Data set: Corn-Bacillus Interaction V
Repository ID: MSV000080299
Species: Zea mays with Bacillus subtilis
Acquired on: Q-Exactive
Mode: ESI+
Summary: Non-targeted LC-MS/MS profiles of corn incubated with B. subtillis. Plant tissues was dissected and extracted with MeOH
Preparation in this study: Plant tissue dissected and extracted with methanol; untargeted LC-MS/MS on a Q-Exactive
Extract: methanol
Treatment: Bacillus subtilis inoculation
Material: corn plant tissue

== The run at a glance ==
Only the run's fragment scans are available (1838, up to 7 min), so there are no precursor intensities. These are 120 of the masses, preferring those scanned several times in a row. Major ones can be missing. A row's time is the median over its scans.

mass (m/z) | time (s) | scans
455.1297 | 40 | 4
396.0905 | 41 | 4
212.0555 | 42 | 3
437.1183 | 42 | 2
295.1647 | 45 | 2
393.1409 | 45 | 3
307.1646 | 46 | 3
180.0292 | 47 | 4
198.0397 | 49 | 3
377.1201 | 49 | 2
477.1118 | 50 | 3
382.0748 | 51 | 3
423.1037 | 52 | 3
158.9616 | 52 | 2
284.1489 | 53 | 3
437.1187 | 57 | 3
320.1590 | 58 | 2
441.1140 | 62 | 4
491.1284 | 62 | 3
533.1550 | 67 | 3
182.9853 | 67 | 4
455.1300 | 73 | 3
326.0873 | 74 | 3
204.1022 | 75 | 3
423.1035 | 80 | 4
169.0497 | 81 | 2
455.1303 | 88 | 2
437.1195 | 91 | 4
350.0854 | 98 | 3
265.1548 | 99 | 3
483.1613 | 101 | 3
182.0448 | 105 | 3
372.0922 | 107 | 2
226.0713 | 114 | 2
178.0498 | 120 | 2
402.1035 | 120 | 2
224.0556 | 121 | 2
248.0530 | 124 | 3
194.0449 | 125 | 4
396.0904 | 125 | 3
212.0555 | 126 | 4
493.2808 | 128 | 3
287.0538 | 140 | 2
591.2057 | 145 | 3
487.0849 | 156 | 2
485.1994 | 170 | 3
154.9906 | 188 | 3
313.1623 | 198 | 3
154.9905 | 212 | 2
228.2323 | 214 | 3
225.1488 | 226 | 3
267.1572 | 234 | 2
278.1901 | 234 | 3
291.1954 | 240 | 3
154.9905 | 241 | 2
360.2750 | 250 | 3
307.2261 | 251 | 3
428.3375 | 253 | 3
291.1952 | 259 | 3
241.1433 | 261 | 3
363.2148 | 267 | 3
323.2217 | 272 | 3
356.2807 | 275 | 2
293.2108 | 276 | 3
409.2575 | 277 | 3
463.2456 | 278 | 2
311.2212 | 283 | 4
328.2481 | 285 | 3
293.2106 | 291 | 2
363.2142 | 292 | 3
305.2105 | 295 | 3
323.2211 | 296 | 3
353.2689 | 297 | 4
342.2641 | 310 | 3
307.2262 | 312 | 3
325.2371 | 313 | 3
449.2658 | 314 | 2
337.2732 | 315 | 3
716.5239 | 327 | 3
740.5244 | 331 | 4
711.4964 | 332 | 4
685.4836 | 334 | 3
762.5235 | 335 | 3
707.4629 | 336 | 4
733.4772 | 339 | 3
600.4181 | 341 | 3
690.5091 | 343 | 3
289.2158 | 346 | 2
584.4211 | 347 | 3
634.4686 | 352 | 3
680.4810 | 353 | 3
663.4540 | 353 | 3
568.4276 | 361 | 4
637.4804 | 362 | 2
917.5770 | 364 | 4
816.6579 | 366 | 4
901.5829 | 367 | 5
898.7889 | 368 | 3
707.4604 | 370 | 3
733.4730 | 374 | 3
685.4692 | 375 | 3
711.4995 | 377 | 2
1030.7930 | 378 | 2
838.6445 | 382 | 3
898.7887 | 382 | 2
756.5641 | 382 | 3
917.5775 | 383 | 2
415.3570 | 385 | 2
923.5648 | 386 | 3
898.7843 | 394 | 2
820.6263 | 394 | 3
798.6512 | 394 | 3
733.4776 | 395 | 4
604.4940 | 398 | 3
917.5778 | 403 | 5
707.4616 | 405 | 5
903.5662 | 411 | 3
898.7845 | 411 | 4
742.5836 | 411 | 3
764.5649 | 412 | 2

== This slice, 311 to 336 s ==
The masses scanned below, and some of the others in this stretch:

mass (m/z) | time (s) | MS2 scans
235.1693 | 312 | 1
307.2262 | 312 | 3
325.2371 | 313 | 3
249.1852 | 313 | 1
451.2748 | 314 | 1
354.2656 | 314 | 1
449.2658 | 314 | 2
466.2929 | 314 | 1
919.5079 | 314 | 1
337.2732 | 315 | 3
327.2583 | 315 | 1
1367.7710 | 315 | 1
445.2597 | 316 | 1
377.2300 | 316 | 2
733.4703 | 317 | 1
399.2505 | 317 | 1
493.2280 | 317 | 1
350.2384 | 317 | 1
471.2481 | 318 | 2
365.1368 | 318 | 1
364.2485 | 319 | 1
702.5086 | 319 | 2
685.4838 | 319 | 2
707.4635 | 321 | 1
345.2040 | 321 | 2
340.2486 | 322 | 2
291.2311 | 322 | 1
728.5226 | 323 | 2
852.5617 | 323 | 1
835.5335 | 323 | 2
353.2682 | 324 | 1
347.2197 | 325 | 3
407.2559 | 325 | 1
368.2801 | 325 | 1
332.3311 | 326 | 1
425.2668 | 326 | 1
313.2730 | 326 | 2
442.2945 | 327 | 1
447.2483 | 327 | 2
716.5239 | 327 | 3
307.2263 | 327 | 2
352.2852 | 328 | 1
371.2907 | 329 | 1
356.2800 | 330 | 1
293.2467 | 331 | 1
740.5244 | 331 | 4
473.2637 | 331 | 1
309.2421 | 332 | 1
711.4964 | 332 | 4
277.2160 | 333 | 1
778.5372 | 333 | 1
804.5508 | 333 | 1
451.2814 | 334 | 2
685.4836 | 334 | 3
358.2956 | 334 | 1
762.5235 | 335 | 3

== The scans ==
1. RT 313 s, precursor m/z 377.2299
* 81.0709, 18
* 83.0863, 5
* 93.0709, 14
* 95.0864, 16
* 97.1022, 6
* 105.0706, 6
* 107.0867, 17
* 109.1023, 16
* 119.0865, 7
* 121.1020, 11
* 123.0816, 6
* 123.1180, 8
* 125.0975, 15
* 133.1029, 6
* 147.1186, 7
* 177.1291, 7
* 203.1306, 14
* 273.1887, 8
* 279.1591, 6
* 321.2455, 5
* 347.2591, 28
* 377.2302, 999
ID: Tentative composition C20H34NaO5+.

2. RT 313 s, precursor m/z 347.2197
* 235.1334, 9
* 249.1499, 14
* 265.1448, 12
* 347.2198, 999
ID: Tentative composition C19H32NaO4+. A better scan would help confirm this. Confidence 0.79.
Peaks:
  235.1334 = C14H19O3+
  249.1499 = C15H21O3+
  347.2198 = C19H32NaO4+ (precursor)

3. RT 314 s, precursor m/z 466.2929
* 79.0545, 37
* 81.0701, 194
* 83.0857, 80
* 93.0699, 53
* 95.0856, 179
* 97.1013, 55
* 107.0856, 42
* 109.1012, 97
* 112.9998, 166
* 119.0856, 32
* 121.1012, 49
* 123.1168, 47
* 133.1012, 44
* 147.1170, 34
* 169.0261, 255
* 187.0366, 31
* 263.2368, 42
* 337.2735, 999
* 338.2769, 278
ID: Tentatively CCCCCC=CCC=CCCCCCCCC(=O)OCC(O)COP(=O)(O)OC or a related isomer (C22H41O7P, [M+NH4]+). Confidence 0.52. Class: Glycerophospholipids.
Peaks:
  81.0701 = C6H9+
  83.0857 = C6H11+
  93.0699 = C7H9+
  95.0856 = C7H11+
  97.1013 = C7H13+
  107.0856 = C8H11+
  109.1012 = C8H13+
  112.9998 = CH6O4P+
  121.1012 = C9H13+
  123.1168 = C9H15+
  133.1012 = C10H13+
  169.0261 = C4H10O5P+
  263.2368 = C18H31O+
  337.2735 = C21H37O3+

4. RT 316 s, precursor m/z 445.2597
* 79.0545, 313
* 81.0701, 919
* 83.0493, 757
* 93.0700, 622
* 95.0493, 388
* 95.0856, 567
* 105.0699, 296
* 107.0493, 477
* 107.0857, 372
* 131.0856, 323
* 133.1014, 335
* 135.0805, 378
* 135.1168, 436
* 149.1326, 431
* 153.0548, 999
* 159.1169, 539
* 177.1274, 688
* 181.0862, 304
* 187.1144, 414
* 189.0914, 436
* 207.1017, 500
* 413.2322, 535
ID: Ion formula C26H37O6+; adduct and structure open. Confidence 0.94.
Peaks:
  79.0545 = C6H7+
  81.0701 = C6H9+
  83.0493 = C5H7O+
  93.0700 = C7H9+
  95.0493 = C6H7O+
  95.0856 = C7H11+
  105.0699 = C8H9+
  107.0493 = C7H7O+
  107.0857 = C8H11+
  131.0856 = C10H11+
  133.1014 = C10H13+
  135.0805 = C9H11O+
  135.1168 = C10H15+
  149.1326 = C11H17+
  153.0548 = C8H9O3+
  159.1169 = C12H15+
  177.1274 = C12H17O+
  181.0862 = C10H13O3+
  189.0914 = C12H13O2+
  207.1017 = C12H15O3+
  413.2322 = C25H33O5+ (CH4O lost)

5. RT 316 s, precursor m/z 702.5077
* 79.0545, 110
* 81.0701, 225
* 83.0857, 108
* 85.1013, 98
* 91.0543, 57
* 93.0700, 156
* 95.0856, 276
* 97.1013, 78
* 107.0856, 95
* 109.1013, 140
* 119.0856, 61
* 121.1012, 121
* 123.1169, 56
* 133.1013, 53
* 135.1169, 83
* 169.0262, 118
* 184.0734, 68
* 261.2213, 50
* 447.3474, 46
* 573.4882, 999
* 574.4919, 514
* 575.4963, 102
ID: Tentative composition C38H73NO8P+. Confidence 0.68.
Structure candidates for C38H69O8P [M+NH4]+, most likely first:
  CCC=CCC=CCC=CCCCCCCCC(=O)OC(COC(=O)CCCCCCCCCCCCCCC)COP(=O)(O)OC: 0.13
  something else: 0.87
Peaks:
  79.0545 = C6H7+
  81.0701 = C6H9+
  83.0857 = C6H11+
  85.1013 = C6H13+
  91.0543 = C7H7+
  93.0700 = C7H9+
  95.0856 = C7H11+
  97.1013 = C7H13+
  107.0856 = C8H11+
  109.1013 = C8H13+
  119.0856 = C9H11+
  121.1012 = C9H13+
  123.1169 = C9H15+
  133.1013 = C10H13+
  135.1169 = C10H15+
  169.0262 = C4H10O5P+
  184.0734 = C5H15NO4P+
  261.2213 = C18H29O+
  447.3474 = C28H47O4+
  573.4882 = C37H65O4+

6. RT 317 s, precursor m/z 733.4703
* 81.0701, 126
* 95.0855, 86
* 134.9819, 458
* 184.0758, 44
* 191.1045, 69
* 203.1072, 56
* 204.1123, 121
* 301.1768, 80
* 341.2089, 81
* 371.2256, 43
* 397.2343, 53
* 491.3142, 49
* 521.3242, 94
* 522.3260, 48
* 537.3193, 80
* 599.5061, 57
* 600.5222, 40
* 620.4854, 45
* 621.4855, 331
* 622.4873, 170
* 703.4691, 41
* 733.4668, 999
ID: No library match. No formula scored well. Small ions: 95.0855 C7H11+, 81.0701 C6H9+.

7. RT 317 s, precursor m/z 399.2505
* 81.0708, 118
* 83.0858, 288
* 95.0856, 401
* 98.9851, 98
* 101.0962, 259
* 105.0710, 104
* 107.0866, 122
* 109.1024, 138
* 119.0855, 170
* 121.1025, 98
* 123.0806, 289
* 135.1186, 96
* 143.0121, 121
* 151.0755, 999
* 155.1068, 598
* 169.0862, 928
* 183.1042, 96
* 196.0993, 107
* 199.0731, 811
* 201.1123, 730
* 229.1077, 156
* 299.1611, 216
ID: [M+H]+ of C18H39O7P; best candidate, uncertain: Tri(butoxyethyl)phosphate, CCCCOCCOP(=O)(OCCOCCCC)OCCOCCCC. Confidence 0.54. Class: Organic phosphoric acids and derivatives. A better scan would help confirm this.
Structure candidates for C18H39O7P [M+H]+, most likely first:
  Tri(butoxyethyl)phosphate, CCCCOCCOP(=O)(OCCOCCCC)OCCOCCCC: 0.54
  tris(3-hydroxyhexyl) phosphate, CCCC(O)CCOP(=O)(OCCC(O)CCC)OCCC(O)CCC: 0.03
  tris[1-(2-methylpropoxy)ethyl] phosphate, CC(C)COC(C)OP(=O)(OC(C)OCC(C)C)OC(C)OCC(C)C: 0.03
  something else: 0.40
Peaks:
  81.0708 = C6H9+
  83.0858 = C6H11+
  95.0856 = C7H11+
  98.9851 = H4O4P+
  101.0962 = C6H13O+
  119.0855 = C9H11+
  123.0806 = C8H11O+
  151.0755 = C9H11O2+
  155.1068 = C9H15O2+
  169.0862 = C9H13O3+
  199.0731 = C6H16O5P+
  201.1123 = C10H17O4+
  299.1611 = C12H28O6P+

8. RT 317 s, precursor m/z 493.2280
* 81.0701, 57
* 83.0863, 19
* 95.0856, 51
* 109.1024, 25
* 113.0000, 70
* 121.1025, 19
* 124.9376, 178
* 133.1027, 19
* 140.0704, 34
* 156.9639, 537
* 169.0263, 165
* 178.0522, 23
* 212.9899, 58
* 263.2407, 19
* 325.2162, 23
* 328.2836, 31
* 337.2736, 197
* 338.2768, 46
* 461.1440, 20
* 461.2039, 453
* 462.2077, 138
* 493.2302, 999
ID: Appears at about the same time as scan 3, and together they fit one molecule, C22H41O7P, as [M+NH4]+ there and [M+2Na-H]+ here. From this scan alone: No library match. No formula scored well. Neutral losses: CH4O to 461.2039. Small ions: 95.0856 C7H11+, 81.0701 C6H9+.

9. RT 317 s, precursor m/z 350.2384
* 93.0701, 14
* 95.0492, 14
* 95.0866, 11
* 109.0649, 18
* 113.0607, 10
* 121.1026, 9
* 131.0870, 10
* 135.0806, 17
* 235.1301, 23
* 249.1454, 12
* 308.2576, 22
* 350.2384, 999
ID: Tentative composition C19H34NaO4+. What was isolated is the M+1 isotope of that ion. Confidence 0.55.

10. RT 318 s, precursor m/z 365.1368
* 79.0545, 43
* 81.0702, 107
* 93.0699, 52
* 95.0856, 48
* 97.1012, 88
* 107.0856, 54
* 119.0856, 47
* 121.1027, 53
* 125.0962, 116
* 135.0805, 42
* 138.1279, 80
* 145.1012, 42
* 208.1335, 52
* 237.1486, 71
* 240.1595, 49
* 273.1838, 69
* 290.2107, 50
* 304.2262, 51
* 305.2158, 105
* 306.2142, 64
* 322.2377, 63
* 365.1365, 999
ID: Ion formula C20H22NaO5+; adduct and structure open. Another ion of the same compound would help confirm this.

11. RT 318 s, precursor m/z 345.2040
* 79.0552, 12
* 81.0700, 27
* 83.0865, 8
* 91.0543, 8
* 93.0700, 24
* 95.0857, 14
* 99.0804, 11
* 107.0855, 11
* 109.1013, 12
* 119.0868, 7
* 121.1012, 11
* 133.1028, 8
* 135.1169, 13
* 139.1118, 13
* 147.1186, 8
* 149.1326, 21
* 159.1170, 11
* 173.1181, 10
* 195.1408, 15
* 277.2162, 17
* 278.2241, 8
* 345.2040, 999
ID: Tentative composition C19H30NaO4+. Confidence 0.63.
Peaks:
  79.0552 = C6H7+
  81.0700 = C6H9+
  83.0865 = C6H11+
  91.0543 = C7H7+
  93.0700 = C7H9+
  95.0857 = C7H11+
  99.0804 = C6H11O+
  107.0855 = C8H11+
  109.1013 = C8H13+
  121.1012 = C9H13+
  135.1169 = C10H15+
  139.1118 = C9H15O+
  149.1326 = C11H17+
  159.1170 = C12H15+
  173.1181 = C9H17O3+
  277.2162 = C18H29O2+ (CHNaO2 lost)
  278.2241 = C18H30O2+•
  345.2040 = C19H30NaO4+ (precursor)

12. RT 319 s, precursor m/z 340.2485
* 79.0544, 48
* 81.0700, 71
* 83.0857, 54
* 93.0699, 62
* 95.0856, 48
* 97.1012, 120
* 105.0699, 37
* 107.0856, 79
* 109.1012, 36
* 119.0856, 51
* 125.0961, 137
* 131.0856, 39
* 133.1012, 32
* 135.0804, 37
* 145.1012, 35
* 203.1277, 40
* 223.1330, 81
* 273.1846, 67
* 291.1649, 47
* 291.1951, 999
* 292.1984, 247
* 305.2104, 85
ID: Tentatively the lipid FA 18:4;O2 methyl ester (C19H30O4, [M+NH4]+). Confidence 0.56.
Peaks:
  79.0544 = C6H7+
  81.0700 = C6H9+
  83.0857 = C6H11+
  93.0699 = C7H9+
  95.0856 = C7H11+
  97.1012 = C7H13+
  107.0856 = C8H11+
  119.0856 = C9H11+
  125.0961 = C8H13O+
  203.1277 = C10H19O4+
  223.1330 = C13H19O3+
  273.1846 = C18H25O2+
  291.1951 = C18H27O3+
  305.2104 = C19H29O3+ (H2O + NH3 lost)

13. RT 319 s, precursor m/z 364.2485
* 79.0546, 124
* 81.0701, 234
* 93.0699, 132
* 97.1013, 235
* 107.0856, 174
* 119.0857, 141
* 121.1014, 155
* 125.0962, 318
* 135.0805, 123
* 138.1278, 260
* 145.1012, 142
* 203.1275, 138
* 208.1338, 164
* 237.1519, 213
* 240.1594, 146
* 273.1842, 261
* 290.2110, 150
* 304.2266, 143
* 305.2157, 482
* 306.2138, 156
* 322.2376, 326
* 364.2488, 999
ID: Ion formula C21H34NO4+; adduct and structure open. Confidence 0.96.
Peaks:
  79.0546 = C6H7+
  81.0701 = C6H9+
  93.0699 = C7H9+
  97.1013 = C7H13+
  107.0856 = C8H11+
  119.0857 = C9H11+
  121.1014 = C9H13+
  125.0962 = C8H13O+
  135.0805 = C9H11O+
  138.1278 = C9H16N+
  145.1012 = C11H13+
  203.1275 = C10H19O4+
  208.1338 = C12H18NO2+
  240.1594 = C13H22NO3+
  273.1842 = C18H25O2+ (C3H9NO2 lost)
  290.2110 = C18H28NO2+ (C3H6O2 lost)
  304.2266 = C19H30NO2+ (C2H4O2 lost)
  322.2376 = C19H32NO3+ (C2H2O lost)
  364.2488 = C21H34NO4+ (precursor)

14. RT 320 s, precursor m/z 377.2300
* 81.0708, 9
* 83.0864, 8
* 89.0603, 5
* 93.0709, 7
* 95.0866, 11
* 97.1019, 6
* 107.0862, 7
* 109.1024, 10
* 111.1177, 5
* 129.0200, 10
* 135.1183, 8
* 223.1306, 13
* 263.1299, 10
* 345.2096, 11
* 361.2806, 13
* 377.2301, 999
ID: Likely formula C20H34O5 ([M+Na]+, ion C20H34NaO5+). Confidence 0.84.
Peaks:
  81.0708 = C6H9+
  83.0864 = C6H11+
  93.0709 = C7H9+
  95.0866 = C7H11+
  97.1019 = C7H13+
  107.0862 = C8H11+
  111.1177 = C8H15+
  223.1306 = C11H20NaO3+
  377.2301 = C20H34NaO5+ (precursor)

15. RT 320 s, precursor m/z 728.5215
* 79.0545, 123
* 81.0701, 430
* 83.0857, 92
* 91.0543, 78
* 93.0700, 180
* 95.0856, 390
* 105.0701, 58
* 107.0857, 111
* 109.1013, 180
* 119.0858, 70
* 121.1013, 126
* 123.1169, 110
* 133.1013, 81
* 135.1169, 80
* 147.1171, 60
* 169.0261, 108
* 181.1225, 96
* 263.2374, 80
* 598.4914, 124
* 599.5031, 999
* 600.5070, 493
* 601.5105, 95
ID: Likely CCCCCC=CCC=CCCCCCCCC(=O)OCC(COP(=O)(O)OC)OC(=O)CCCCCCCC=CCC=CCCCCC or a close isomer (C40H71O8P, [M+NH4]+). Confidence 0.72.
Peaks:
  79.0545 = C6H7+
  81.0701 = C6H9+
  83.0857 = C6H11+
  91.0543 = C7H7+
  93.0700 = C7H9+
  95.0856 = C7H11+
  105.0701 = C8H9+
  107.0857 = C8H11+
  109.1013 = C8H13+
  119.0858 = C9H11+
  121.1013 = C9H13+
  123.1169 = C9H15+
  133.1013 = C10H13+
  135.1169 = C10H15+
  147.1171 = C11H15+
  169.0261 = C4H10O5P+
  181.1225 = C11H17O2+
  263.2374 = C18H31O+
  599.5031 = C39H67O4+

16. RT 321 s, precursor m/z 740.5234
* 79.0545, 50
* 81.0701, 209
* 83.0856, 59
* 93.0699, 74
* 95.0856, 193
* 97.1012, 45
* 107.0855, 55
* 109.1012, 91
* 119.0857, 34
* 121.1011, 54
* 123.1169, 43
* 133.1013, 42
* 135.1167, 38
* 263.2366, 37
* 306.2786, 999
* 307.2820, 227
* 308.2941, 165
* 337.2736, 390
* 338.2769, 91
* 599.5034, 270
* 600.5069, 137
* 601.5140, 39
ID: Likely formula C41H74NO8P ([M+H]+, ion C41H75NO8P+). Confidence 0.97. Class: Glycerophospholipids.
Peaks:
  79.0545 = C6H7+
  81.0701 = C6H9+
  83.0856 = C6H11+
  93.0699 = C7H9+
  95.0856 = C7H11+
  97.1012 = C7H13+
  107.0855 = C8H11+
  109.1012 = C8H13+
  121.1011 = C9H13+
  123.1169 = C9H15+
  133.1013 = C10H13+
  306.2786 = C20H36NO+
  308.2941 = C20H38NO+
  337.2736 = C21H37O3+
  599.5034 = C39H67O4+

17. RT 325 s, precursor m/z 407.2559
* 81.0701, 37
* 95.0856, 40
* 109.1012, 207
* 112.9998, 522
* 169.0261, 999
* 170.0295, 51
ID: Likely formula C20H39O6P ([M+H]+, ion C20H40O6P+). Confidence 0.79.
Structure candidates, most likely first:
  CCCCCCCCCCCCCCCC(=O)OCC1COP(=O)(OC)O1 as [M+H]+ (in silico): 0.16
  CCCCCCCCCCCCCCCC(=O)OCC(O)COP(=O)(O)OC as [M+H-H2O]+: 0.09
  something else: 0.75
Peaks:
  95.0856 = C7H11+
  109.1012 = C8H13+
  112.9998 = CH6O4P+
  169.0261 = C4H10O5P+

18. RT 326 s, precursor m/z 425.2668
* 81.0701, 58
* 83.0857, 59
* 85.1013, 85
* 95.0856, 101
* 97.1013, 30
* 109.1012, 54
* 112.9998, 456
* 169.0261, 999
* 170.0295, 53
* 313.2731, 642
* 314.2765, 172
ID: Tentatively CCCCCCCCCCCCCCCC(=O)OCC(O)COP(=O)(O)OC or a related isomer (C20H41O7P, [M+H]+). Confidence 0.62. Class: Glycerophospholipids.
Peaks:
  81.0701 = C6H9+
  83.0857 = C6H11+
  85.1013 = C6H13+
  95.0856 = C7H11+
  109.1012 = C8H13+
  112.9998 = CH6O4P+
  169.0261 = C4H10O5P+
  313.2731 = C19H37O3+

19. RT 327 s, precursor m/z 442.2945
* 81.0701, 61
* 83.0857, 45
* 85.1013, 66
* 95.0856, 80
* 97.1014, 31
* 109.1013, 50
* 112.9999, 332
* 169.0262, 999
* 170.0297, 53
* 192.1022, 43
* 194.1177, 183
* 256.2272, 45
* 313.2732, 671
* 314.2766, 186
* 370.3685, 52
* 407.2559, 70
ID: Comes out with scan 18, and the two masses fit one molecule, C20H41O7P, as [M+H]+ there and [M+NH4]+ here. Tentatively CCCCCCCCCCCCCCCC(=O)OCC(O)COP(=O)(O)OC or a related isomer (C20H41O7P, [M+NH4]+). Confidence 0.52. Class: Glycerophospholipids.
Peaks:
  81.0701 = C6H9+
  83.0857 = C6H11+
  85.1013 = C6H13+
  95.0856 = C7H11+
  109.1013 = C8H13+
  112.9999 = CH6O4P+
  169.0262 = C4H10O5P+
  192.1022 = C11H14NO2+
  194.1177 = C11H16NO2+
  256.2272 = C15H30NO2+
  313.2732 = C19H37O3+
  407.2559 = C20H40O6P+ (H2O + NH3 lost)

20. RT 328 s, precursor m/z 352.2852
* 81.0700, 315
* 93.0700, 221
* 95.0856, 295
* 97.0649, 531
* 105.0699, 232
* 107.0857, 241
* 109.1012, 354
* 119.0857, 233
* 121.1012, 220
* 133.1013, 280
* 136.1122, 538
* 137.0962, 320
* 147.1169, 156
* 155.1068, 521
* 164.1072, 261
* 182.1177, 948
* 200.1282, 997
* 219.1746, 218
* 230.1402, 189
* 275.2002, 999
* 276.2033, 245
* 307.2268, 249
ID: Tentative composition C21H38NO3+. Confidence 0.81.
Peaks:
  81.0700 = C6H9+
  93.0700 = C7H9+
  95.0856 = C7H11+
  97.0649 = C6H9O+
  105.0699 = C8H9+
  107.0857 = C8H11+
  109.1012 = C8H13+
  119.0857 = C9H11+
  121.1012 = C9H13+
  133.1013 = C10H13+
  136.1122 = C9H14N+
  137.0962 = C9H13O+
  147.1169 = C11H15+
  155.1068 = C9H15O2+
  164.1072 = C10H14NO+
  182.1177 = C10H16NO2+
  200.1282 = C10H18NO3+
  219.1746 = C15H23O+
  275.2002 = C18H27O2+
  307.2268 = C19H31O3+ (C2H7N lost)

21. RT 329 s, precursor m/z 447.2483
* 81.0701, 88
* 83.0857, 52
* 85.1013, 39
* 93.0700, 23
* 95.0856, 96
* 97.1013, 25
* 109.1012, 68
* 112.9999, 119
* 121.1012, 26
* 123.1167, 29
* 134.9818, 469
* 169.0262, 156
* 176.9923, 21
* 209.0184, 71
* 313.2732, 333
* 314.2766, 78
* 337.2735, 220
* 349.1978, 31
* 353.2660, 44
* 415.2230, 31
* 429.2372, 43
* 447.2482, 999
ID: Elutes with scan 18, and the two masses fit one molecule, C20H41O7P, as [M+H]+ there and [M+Na]+ here. Tentatively CCCCCCCCCCCCCCCC(=O)OCC(O)COP(=O)(O)OC or a related isomer (C20H41O7P, [M+Na]+). Confidence 0.52. Class: Glycerophospholipids.
Structure candidates for C20H41O7P [M+Na]+, most likely first:
  CCCCCCCCCCCCCCCC(=O)OCC(O)COP(=O)(O)OC: 0.41
  CCCCCCCCCCCCCCCC(=O)OC(CO)COP(=O)(O)OC (in silico): 0.03
  something else: 0.56
Peaks:
  81.0701 = C6H9+
  83.0857 = C6H11+
  85.1013 = C6H13+
  93.0700 = C7H9+
  95.0856 = C7H11+
  97.1013 = C7H13+
  109.1012 = C8H13+
  121.1012 = C9H13+
  123.1167 = C9H15+
  134.9818 = CH5NaO4P+
  176.9923 = C3H7NaO5P+
  209.0184 = C4H11NaO6P+
  313.2732 = C19H37O3+
  337.2735 = C19H38NaO3+
  353.2660 = C19H38NaO4+ (CH3O3P lost)
  415.2230 = C19H37NaO6P+ (CH4O lost)
  429.2372 = C20H39NaO6P+ (H2O lost)
  447.2482 = C20H41NaO7P+ (precursor)

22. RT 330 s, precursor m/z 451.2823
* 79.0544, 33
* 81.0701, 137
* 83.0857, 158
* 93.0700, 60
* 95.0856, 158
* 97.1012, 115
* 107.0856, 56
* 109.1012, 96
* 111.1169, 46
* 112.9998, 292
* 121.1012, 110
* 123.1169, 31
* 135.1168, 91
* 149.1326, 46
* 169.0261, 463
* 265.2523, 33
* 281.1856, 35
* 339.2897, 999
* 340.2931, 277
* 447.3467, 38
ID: Tentatively CCCCCCCCC=CCCCCCCCC(=O)OCC(O)COP(=O)(O)OC or a related isomer (C22H43O7P, [M+H]+). Confidence 0.63. Class: Glycerophospholipids.
Peaks:
  81.0701 = C6H9+
  83.0857 = C6H11+
  93.0700 = C7H9+
  95.0856 = C7H11+
  97.1012 = C7H13+
  107.0856 = C8H11+
  109.1012 = C8H13+
  111.1169 = C8H15+
  112.9998 = CH6O4P+
  121.1012 = C9H13+
  135.1168 = C10H15+
  149.1326 = C11H17+
  169.0261 = C4H10O5P+
  339.2897 = C21H39O3+

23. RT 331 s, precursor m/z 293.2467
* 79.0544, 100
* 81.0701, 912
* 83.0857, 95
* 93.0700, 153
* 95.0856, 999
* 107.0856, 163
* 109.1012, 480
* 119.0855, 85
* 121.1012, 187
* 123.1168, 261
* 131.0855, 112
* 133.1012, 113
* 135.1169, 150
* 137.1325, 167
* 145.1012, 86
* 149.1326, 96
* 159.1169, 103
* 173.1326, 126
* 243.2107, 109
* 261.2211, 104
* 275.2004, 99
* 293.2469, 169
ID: Tentatively the lipid FA 18:3 methyl ester (C19H32O2, [M+H]+). Confidence 0.54.
Peaks:
  79.0544 = C6H7+
  81.0701 = C6H9+
  83.0857 = C6H11+
  93.0700 = C7H9+
  95.0856 = C7H11+
  107.0856 = C8H11+
  109.1012 = C8H13+
  119.0855 = C9H11+
  121.1012 = C9H13+
  123.1168 = C9H15+
  131.0855 = C10H11+
  133.1012 = C10H13+
  135.1169 = C10H15+
  137.1325 = C10H17+
  145.1012 = C11H13+
  149.1326 = C11H17+
  159.1169 = C12H15+
  243.2107 = C18H27+
  261.2211 = C18H29O+ (CH4O lost)
  293.2469 = C19H33O2+ (precursor)

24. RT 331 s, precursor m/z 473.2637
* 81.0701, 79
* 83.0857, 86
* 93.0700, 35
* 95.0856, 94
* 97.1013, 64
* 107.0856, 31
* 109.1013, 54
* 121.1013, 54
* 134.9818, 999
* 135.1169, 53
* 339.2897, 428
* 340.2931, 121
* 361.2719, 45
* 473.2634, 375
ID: Elutes with scan 22, and together they fit one molecule, C22H43O7P, as [M+H]+ there and [M+Na]+ here. Tentatively CCCCCCCCC=CCCCCCCCC(=O)OCC(O)COP(=O)(O)OC or a related isomer (C22H43O7P, [M+Na]+). Confidence 0.52. Class: Glycerophospholipids.
Structure candidates for C22H43O7P [M+Na]+, most likely first:
  CCCCCCCCC=CCCCCCCCC(=O)OCC(O)COP(=O)(O)OC: 0.36
  CCCCCCCCC=CCCCCCCCC(=O)OC(CO)COP(=O)(O)OC: 0.16
  something else: 0.48
Peaks:
  81.0701 = C6H9+
  83.0857 = C6H11+
  95.0856 = C7H11+
  97.1013 = C7H13+
  109.1013 = C8H13+
  121.1013 = C9H13+
  134.9818 = CH5NaO4P+
  135.1169 = C10H15+
  339.2897 = C21H39O3+
  361.2719 = C21H38NaO3+
  473.2634 = C22H43NaO7P+ (precursor)

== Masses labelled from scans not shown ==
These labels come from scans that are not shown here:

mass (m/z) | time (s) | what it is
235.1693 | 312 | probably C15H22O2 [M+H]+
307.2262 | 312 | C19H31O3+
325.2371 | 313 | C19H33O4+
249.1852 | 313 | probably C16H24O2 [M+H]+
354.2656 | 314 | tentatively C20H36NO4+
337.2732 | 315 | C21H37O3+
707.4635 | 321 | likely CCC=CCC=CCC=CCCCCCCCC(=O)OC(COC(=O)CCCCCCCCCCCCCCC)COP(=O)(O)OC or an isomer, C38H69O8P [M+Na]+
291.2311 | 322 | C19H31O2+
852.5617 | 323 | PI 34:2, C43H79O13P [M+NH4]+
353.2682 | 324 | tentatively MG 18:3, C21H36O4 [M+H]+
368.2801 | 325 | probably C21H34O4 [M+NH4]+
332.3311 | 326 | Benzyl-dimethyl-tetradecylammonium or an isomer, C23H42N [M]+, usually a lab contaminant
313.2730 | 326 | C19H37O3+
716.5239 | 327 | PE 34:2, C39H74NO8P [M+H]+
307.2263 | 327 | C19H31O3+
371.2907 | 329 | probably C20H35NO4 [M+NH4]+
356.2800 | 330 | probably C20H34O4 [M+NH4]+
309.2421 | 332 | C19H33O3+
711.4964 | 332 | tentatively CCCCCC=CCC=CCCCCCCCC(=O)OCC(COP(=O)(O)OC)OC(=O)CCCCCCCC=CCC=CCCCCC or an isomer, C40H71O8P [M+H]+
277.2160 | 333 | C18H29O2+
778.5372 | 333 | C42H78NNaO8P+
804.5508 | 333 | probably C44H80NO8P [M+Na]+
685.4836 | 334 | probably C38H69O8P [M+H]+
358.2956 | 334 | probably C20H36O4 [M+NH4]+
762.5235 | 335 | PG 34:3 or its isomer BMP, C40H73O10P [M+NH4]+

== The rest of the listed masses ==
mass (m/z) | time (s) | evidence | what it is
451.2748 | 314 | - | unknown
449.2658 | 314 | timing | probably [M+H]+ of the molecule that gives 466.2929 (tentatively CCCCCC=CCC=CCCCCCCCC(=O)OCC(O)COP(=O)(O)OC or an isomer)
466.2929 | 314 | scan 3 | tentatively CCCCCC=CCC=CCCCCCCCC(=O)OCC(O)COP(=O)(O)OC or an isomer, C22H41O7P [M+NH4]+
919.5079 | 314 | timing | probably [2M+Na]+ of the molecule that gives 466.2929 (tentatively CCCCCC=CCC=CCCCCCCCC(=O)OCC(O)COP(=O)(O)OC or an isomer)
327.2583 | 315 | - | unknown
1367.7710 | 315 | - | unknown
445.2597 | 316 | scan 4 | C26H37O6+
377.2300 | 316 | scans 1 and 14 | probably C20H34O5 [M+Na]+
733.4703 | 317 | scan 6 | unknown
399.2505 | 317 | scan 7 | tentatively Tri(butoxyethyl)phosphate, C18H39O7P [M+H]+, usually a lab contaminant
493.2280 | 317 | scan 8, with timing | probably [M+2Na-H]+ of the molecule that gives 466.2929 (tentatively CCCCCC=CCC=CCCCCCCCC(=O)OCC(O)COP(=O)(O)OC or an isomer)
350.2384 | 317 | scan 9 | perhaps an isotope peak of C19H34NaO4+
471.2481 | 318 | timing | probably [M+Na]+ of the molecule that gives 466.2929 (tentatively CCCCCC=CCC=CCCCCCCCC(=O)OCC(O)COP(=O)(O)OC or an isomer)
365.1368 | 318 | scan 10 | probably C20H22NaO5+
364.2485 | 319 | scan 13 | C21H34NO4+
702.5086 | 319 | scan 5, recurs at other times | tentatively C38H73NO8P+ (perhaps background, or a peak's tail)
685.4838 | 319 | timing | probably [M+H]+ of the molecule that gives 707.4635 (C38H69O8P)
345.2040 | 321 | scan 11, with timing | probably [M+Na]+ of the molecule that gives 340.2486 (tentatively FA 18:4;O2 methyl ester)
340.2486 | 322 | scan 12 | tentatively FA 18:4;O2 methyl ester, C19H30O4 [M+NH4]+
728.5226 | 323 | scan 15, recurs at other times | likely CCCCCC=CCC=CCCCCCCCC(=O)OCC(COP(=O)(O)OC)OC(=O)CCCCCCCC=CCC=CCCCCC or an isomer, C40H71O8P [M+NH4]+ (perhaps background, or a peak's tail)
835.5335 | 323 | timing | probably [M+H]+ of the molecule that gives 852.5617 (PI 34:2)
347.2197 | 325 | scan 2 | tentatively C19H32NaO4+
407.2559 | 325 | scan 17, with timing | probably [M+H-H2O]+ of the molecule that gives 425.2668 (tentatively CCCCCCCCCCCCCCCC(=O)OCC(O)COP(=O)(O)OC or an isomer)
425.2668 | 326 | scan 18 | tentatively CCCCCCCCCCCCCCCC(=O)OCC(O)COP(=O)(O)OC or an isomer, C20H41O7P [M+H]+
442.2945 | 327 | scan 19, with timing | probably [M+NH4]+ of the molecule that gives 425.2668 (tentatively CCCCCCCCCCCCCCCC(=O)OCC(O)COP(=O)(O)OC or an isomer)
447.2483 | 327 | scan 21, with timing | probably [M+Na]+ of the molecule that gives 425.2668 (tentatively CCCCCCCCCCCCCCCC(=O)OCC(O)COP(=O)(O)OC or an isomer)
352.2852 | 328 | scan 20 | tentatively C21H38NO3+
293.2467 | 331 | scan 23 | tentatively FA 18:3 methyl ester, C19H32O2 [M+H]+
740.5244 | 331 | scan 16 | probably C41H74NO8P [M+H]+
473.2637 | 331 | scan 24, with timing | probably [M+Na]+ of the molecule that gives 451.2814 (tentatively CCCCCCCCC=CCCCCCCCC(=O)OCC(O)COP(=O)(O)OC or an isomer)
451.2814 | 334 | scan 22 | tentatively CCCCCCCCC=CCCCCCCCC(=O)OCC(O)COP(=O)(O)OC or an isomer, C22H43O7P [M+H]+

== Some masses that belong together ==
- At 314 s, 5 masses probably come from one molecule, tentatively CCCCCC=CCC=CCCCCCCCC(=O)OCC(O)COP(=O)(O)OC or an isomer (C22H41O7P): 466.2929 [M+NH4]+, 449.2658 [M+H]+, 471.2481 [M+Na]+, 493.2280 [M+2Na-H]+ and 919.5079 [2M+Na]+.
- At 321 s, 2 masses probably come from one molecule, likely CCC=CCC=CCC=CCCCCCCCC(=O)OC(COC(=O)CCCCCCCCCCCCCCC)COP(=O)(O)OC or an isomer (C38H69O8P): 707.4635 [M+Na]+ and 685.4838 [M+H]+.
- At 322 s, 2 masses probably come from one molecule, tentatively FA 18:4;O2 methyl ester (C19H30O4): 340.2486 [M+NH4]+ and 345.2040 [M+Na]+.
- At 323 s, 2 masses probably come from one molecule, PI 34:2 (C43H79O13P): 852.5617 [M+NH4]+ and 835.5335 [M+H]+.
- At 326 s, 4 masses probably come from one molecule, tentatively CCCCCCCCCCCCCCCC(=O)OCC(O)COP(=O)(O)OC or an isomer (C20H41O7P): 425.2668 [M+H]+, 447.2483 [M+Na]+, 442.2945 [M+NH4]+ and 407.2559 [M+H-H2O]+.
- At 334 s, 2 masses probably come from one molecule, tentatively CCCCCCCCC=CCCCCCCCC(=O)OCC(O)COP(=O)(O)OC or an isomer (C22H43O7P): 451.2814 [M+H]+ and 473.2637 [M+Na]+.